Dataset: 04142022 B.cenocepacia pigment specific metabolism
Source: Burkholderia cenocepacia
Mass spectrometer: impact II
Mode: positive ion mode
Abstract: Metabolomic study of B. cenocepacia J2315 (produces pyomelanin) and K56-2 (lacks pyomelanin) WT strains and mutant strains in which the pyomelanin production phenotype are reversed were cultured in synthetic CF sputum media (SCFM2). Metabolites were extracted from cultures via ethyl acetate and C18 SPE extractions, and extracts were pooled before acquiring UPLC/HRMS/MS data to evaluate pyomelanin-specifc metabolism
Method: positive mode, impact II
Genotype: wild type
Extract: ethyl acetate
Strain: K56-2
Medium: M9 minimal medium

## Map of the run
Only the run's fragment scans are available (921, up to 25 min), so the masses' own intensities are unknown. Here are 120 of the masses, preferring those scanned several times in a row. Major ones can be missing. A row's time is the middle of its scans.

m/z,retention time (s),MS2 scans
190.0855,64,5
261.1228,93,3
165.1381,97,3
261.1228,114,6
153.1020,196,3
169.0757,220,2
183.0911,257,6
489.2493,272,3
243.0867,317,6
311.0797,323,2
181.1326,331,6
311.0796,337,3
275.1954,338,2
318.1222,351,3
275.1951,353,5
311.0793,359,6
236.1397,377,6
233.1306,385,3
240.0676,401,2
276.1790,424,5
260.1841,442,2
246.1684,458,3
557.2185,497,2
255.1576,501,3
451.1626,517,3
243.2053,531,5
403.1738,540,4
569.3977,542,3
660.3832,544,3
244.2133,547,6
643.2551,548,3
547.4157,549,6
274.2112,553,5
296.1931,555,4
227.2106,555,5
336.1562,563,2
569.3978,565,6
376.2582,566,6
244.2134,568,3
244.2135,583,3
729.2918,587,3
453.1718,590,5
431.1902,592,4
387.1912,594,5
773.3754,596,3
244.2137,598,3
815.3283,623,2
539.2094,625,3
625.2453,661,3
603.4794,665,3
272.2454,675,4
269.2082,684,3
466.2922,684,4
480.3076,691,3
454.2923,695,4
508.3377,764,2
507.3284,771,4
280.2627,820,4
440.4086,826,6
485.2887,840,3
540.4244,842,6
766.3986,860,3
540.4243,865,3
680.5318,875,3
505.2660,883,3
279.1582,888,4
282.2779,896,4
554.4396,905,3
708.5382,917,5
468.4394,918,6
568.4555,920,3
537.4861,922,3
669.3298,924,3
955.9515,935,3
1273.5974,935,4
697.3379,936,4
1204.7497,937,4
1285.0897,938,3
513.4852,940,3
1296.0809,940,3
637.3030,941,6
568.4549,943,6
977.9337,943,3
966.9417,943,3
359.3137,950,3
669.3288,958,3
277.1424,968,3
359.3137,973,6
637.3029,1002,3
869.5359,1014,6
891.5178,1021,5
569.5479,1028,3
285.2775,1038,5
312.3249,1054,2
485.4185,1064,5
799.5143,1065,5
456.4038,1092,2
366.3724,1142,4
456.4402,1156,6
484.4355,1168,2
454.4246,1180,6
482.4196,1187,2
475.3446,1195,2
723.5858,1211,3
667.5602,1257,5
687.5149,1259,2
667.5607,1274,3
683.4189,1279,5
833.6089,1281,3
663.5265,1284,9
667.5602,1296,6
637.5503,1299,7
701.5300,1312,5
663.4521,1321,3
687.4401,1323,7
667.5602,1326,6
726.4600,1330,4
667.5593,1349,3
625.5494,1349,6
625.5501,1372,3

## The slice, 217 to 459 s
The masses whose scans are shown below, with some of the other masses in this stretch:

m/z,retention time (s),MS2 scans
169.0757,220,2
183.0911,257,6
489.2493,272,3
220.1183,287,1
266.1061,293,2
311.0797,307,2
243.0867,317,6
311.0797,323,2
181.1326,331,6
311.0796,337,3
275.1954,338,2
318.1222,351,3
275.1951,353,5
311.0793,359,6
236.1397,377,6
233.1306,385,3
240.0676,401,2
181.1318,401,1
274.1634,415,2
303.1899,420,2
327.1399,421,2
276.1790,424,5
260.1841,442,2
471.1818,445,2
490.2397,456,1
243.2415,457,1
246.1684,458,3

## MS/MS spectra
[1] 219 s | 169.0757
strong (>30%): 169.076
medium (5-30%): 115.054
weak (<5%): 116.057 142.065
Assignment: Losses from the precursor: HCN to 142.065. [M+H]+ of C11H8N2; a weak lead is Norharman, c1ccc2c(c1)[nH]c1cnccc12 or something close to it. Confidence 0.54.
Structure candidates for C11H8N2 [M+H]+, most likely first:
  Norharman, c1ccc2c(c1)[nH]c1cnccc12, p=47%
  5-Carboline, c1ccc2c(c1)[nH]c1ccncc12, p=4%
  not listed, p=49%

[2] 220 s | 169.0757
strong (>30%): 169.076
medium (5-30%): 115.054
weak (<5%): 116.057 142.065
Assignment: Losses from the precursor: HCN to 142.065. Assigned product ions: 142.065 C10H8N+, 115.054 C9H7+. [M+H]+ of C11H8N2; a weak lead is Norharman, c1ccc2c(c1)[nH]c1cnccc12 or something close to it. Confidence 0.53.
Structure candidates for C11H8N2 [M+H]+, most likely first:
  Norharman, c1ccc2c(c1)[nH]c1cnccc12, p=47%
  5-Carboline, c1ccc2c(c1)[nH]c1ccncc12, p=4%
  not listed, p=49%

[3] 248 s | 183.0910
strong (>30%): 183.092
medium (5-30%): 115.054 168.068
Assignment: Likely Harman, Cc1nccc2c1[nH]c1ccccc12 (C12H10N2, [M+H]+). Confidence 0.74.
Structure candidates for C12H10N2 [M+H]+, most likely first:
  Harman, Cc1nccc2c1[nH]c1ccccc12, p=74%
  not listed, p=26%

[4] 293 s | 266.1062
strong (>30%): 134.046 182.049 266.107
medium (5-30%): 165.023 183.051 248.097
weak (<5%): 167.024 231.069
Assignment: Assigned product ions: 248.097 C11H14N5S+, 182.049 C6H8N5S+, 165.023 C6H5N4S+, 134.046 C5H4N5+. Likely CSc1nc(NCC=C(C)CO)c2[nH]cnc2n1 (C11H15N5OS, [M+H]+). Confidence 0.73.
Structure candidates for C11H15N5OS [M+H]+, most likely first:
  CSc1nc(NCC=C(C)CO)c2[nH]cnc2n1, p=73%
  not listed, p=27%

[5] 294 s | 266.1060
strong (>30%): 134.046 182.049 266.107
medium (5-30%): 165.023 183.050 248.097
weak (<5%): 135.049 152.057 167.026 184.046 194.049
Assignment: Likely CSc1nc(NCC=C(C)CO)c2[nH]cnc2n1 (C11H15N5OS, [M+H]+). Confidence 0.73. Class: Imidazopyrimidines.
Structure candidates for C11H15N5OS [M+H]+, most likely first:
  CSc1nc(NCC=C(C)CO)c2[nH]cnc2n1, p=73%
  not listed, p=27%

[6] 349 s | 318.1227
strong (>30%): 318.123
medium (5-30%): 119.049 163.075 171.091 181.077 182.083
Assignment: Assigned product ions: 171.091 C11H11N2+, 163.075 C10H11O2+, 119.049 C8H7O+. Best ion formula, uncertain: C19H16N3O2+. Confidence 0.75.

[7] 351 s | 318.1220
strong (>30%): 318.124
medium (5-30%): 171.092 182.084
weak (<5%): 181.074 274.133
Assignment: Losses from the precursor: CO2 to 274.133. Best ion formula, uncertain: C19H16N3O2+. Confidence 0.75.

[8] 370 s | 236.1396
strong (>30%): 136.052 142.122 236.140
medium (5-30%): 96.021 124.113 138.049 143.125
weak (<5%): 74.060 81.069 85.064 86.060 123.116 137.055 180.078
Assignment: Formula candidates: C12H18N3O2+ 0.09.

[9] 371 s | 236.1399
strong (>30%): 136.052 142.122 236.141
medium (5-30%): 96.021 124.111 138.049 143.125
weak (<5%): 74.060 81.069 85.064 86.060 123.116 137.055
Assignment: Low-mass fragments fit 124.111 C8H14N+. Formula candidates: C12H18N3O2+ 0.11.

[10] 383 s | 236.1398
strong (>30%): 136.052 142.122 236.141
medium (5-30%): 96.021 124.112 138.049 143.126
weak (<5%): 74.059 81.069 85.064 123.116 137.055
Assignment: Low-mass fragments fit 124.112 C8H14N+. Formula candidates: C12H18N3O2+ 0.11.

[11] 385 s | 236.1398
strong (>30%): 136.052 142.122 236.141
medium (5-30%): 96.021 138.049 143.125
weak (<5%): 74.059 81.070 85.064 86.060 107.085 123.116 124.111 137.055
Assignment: Formula candidates: C12H18N3O2+ 0.10.

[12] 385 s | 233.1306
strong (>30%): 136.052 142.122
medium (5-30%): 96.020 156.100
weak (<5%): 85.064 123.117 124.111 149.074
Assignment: Best ion formula, uncertain: C10H21N2O2S+. The call may need more than this one scan. Confidence 0.66.

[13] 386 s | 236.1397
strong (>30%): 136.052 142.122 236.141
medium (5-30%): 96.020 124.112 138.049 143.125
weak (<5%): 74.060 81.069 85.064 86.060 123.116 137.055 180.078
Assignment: Low-mass fragments fit 124.112 C8H14N+. Formula candidates: C12H18N3O2+ 0.12.

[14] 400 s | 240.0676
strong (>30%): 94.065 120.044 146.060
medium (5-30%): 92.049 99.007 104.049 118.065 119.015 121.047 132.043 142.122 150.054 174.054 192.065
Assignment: Losses from the precursor: CH4S to 192.065. [M+H]+ of C11H13NO3S; best candidate, uncertain: Thiobutacin, CSC(CC(=O)c1ccccc1N)C(=O)O. Confidence 0.69.
Structure candidates for C11H13NO3S [M+H]+, most likely first:
  Thiobutacin, CSC(CC(=O)c1ccccc1N)C(=O)O, p=69%
  4-anilino-2-methylsulfanyl-4-oxobutanoic acid, CSC(CC(=O)Nc1ccccc1)C(=O)O, p=6%
  not listed, p=25%

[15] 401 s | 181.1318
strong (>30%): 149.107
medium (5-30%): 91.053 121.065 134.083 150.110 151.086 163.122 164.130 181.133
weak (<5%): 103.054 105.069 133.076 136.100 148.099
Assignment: Losses from the precursor: CH4O to 149.107. Likely formula C10H16N2O ([M+H]+, ion C10H17N2O+). Confidence 0.89.
Structure candidates for C10H16N2O [M+H]+, most likely first:
  1-oxido-2,5-di(propan-2-yl)pyrazin-1-ium, CC(C)c1c[n+]([O-])c(C(C)C)cn1, p=27%
  not listed, p=73%

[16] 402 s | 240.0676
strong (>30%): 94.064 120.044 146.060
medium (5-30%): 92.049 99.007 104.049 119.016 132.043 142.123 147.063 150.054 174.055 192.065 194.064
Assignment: Losses from the precursor: CH4S to 192.065. [M+H]+ of C11H13NO3S; best candidate, uncertain: Thiobutacin, CSC(CC(=O)c1ccccc1N)C(=O)O. Confidence 0.69.
Structure candidates for C11H13NO3S [M+H]+, most likely first:
  Thiobutacin, CSC(CC(=O)c1ccccc1N)C(=O)O, p=69%
  4-anilino-2-methylsulfanyl-4-oxobutanoic acid, CSC(CC(=O)Nc1ccccc1)C(=O)O, p=6%
  not listed, p=25%

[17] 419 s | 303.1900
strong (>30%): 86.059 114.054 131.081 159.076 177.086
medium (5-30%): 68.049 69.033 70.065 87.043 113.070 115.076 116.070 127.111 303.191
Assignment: Likely formula C14H26N2O5 ([M+H]+, ion C14H27N2O5+). Confidence 0.86.

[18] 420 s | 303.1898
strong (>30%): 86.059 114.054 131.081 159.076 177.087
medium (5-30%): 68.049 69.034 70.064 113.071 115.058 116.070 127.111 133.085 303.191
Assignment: Assigned ions: 177.087 C6H13N2O4+, 159.076 C6H11N2O3+, 131.081 C5H11N2O2+, 114.054 C5H8NO2+, 86.059 C4H8NO+, 68.049 C4H6N+. Likely formula C14H26N2O5 ([M+H]+, ion C14H27N2O5+). Confidence 0.86. Class: Carboxylic acids and derivatives.

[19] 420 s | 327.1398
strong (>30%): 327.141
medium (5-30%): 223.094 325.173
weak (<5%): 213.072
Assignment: Composition C14H24NaO7+; not identified further. A better scan would help confirm this.

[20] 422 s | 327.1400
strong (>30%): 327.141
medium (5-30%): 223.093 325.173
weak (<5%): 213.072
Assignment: Composition C14H24NaO7+; not identified further. A better scan would help confirm this.

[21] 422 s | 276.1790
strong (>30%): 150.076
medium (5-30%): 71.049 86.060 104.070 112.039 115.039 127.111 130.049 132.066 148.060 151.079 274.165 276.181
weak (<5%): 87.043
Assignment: Best ion formula, uncertain: C13H26NO5+. Confidence 0.82.

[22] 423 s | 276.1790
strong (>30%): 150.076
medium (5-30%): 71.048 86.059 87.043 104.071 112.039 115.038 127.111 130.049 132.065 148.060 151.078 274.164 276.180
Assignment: Best ion formula, uncertain: C13H26NO5+. Confidence 0.82.

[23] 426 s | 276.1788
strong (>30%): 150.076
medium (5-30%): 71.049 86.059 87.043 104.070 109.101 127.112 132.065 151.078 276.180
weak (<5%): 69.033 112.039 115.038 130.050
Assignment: Best ion formula, uncertain: C13H26NO5+. Confidence 0.82.

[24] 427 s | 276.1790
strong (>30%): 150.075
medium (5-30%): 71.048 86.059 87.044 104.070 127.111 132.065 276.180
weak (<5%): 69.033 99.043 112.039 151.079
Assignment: Best ion formula, uncertain: C13H26NO5+. Confidence 0.82.

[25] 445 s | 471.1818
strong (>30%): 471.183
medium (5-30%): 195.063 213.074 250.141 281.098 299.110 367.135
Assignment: Likely CC(O)CC(=O)OC(C)CC(=O)OC(C)CC(=O)OC(C)CC(=O)OC(C)CC(=O)O (C20H32O11, [M+Na]+). Confidence 0.75. Class: Carboxylic acids and derivatives.
Structure candidates for C20H32O11 [M+Na]+, most likely first:
  CC(O)CC(=O)OC(C)CC(=O)OC(C)CC(=O)OC(C)CC(=O)OC(C)CC(=O)O, p=75%
  not listed, p=25%

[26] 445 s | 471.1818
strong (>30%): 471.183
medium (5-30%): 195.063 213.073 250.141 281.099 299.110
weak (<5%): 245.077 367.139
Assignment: Likely CC(O)CC(=O)OC(C)CC(=O)OC(C)CC(=O)OC(C)CC(=O)OC(C)CC(=O)O (C20H32O11, [M+Na]+). A better scan would help confirm this. Confidence 0.73.
Structure candidates for C20H32O11 [M+Na]+, most likely first:
  CC(O)CC(=O)OC(C)CC(=O)OC(C)CC(=O)OC(C)CC(=O)OC(C)CC(=O)O, p=73%
  not listed, p=27%

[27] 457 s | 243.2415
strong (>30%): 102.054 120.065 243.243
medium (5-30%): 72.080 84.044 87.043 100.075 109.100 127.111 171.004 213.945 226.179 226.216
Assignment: Losses from the precursor: NH3 to 226.216. Best ion formula, uncertain: C14H31N2O+. A better scan would help confirm this. Some main peaks are unassigned, so the spectrum may be mixed.

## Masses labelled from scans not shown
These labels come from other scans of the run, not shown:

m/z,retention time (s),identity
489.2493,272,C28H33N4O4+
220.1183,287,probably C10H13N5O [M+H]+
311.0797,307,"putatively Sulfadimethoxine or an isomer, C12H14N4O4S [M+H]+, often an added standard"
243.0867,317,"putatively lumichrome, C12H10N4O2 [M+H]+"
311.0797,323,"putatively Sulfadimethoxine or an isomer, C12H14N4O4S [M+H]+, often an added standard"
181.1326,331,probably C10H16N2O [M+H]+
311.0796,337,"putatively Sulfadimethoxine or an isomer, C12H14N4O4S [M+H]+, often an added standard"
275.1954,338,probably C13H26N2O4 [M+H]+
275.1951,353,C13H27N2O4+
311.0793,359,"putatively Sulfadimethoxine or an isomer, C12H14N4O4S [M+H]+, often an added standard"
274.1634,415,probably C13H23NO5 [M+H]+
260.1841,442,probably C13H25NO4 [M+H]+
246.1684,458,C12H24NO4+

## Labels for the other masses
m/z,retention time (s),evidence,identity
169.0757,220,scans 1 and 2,"tentatively Norharman or an isomer, C11H8N2 [M+H]+"
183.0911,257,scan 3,"likely Harman, C12H10N2 [M+H]+"
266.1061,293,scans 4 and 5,"likely CSc1nc(NCC=C(C)CO)c2[nH]cnc2n1, C11H15N5OS [M+H]+"
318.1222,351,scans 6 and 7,tentatively C19H16N3O2+
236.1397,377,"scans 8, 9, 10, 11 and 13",unknown
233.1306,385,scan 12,tentatively C10H21N2O2S+
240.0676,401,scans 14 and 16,"tentatively Thiobutacin, C11H13NO3S [M+H]+"
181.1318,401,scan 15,probably C10H16N2O [M+H]+
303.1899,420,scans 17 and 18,probably C14H26N2O5 [M+H]+
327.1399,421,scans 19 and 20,probably C14H24NaO7+
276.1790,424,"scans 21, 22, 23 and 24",tentatively C13H26NO5+
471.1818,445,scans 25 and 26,"likely CC(O)CC(=O)OC(C)CC(=O)OC(C)CC(=O)OC(C)CC(=O)OC(C)CC(=O)O, C20H32O11 [M+Na]+"
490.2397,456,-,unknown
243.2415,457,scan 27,tentatively C14H31N2O+ (the spectrum may be mixed)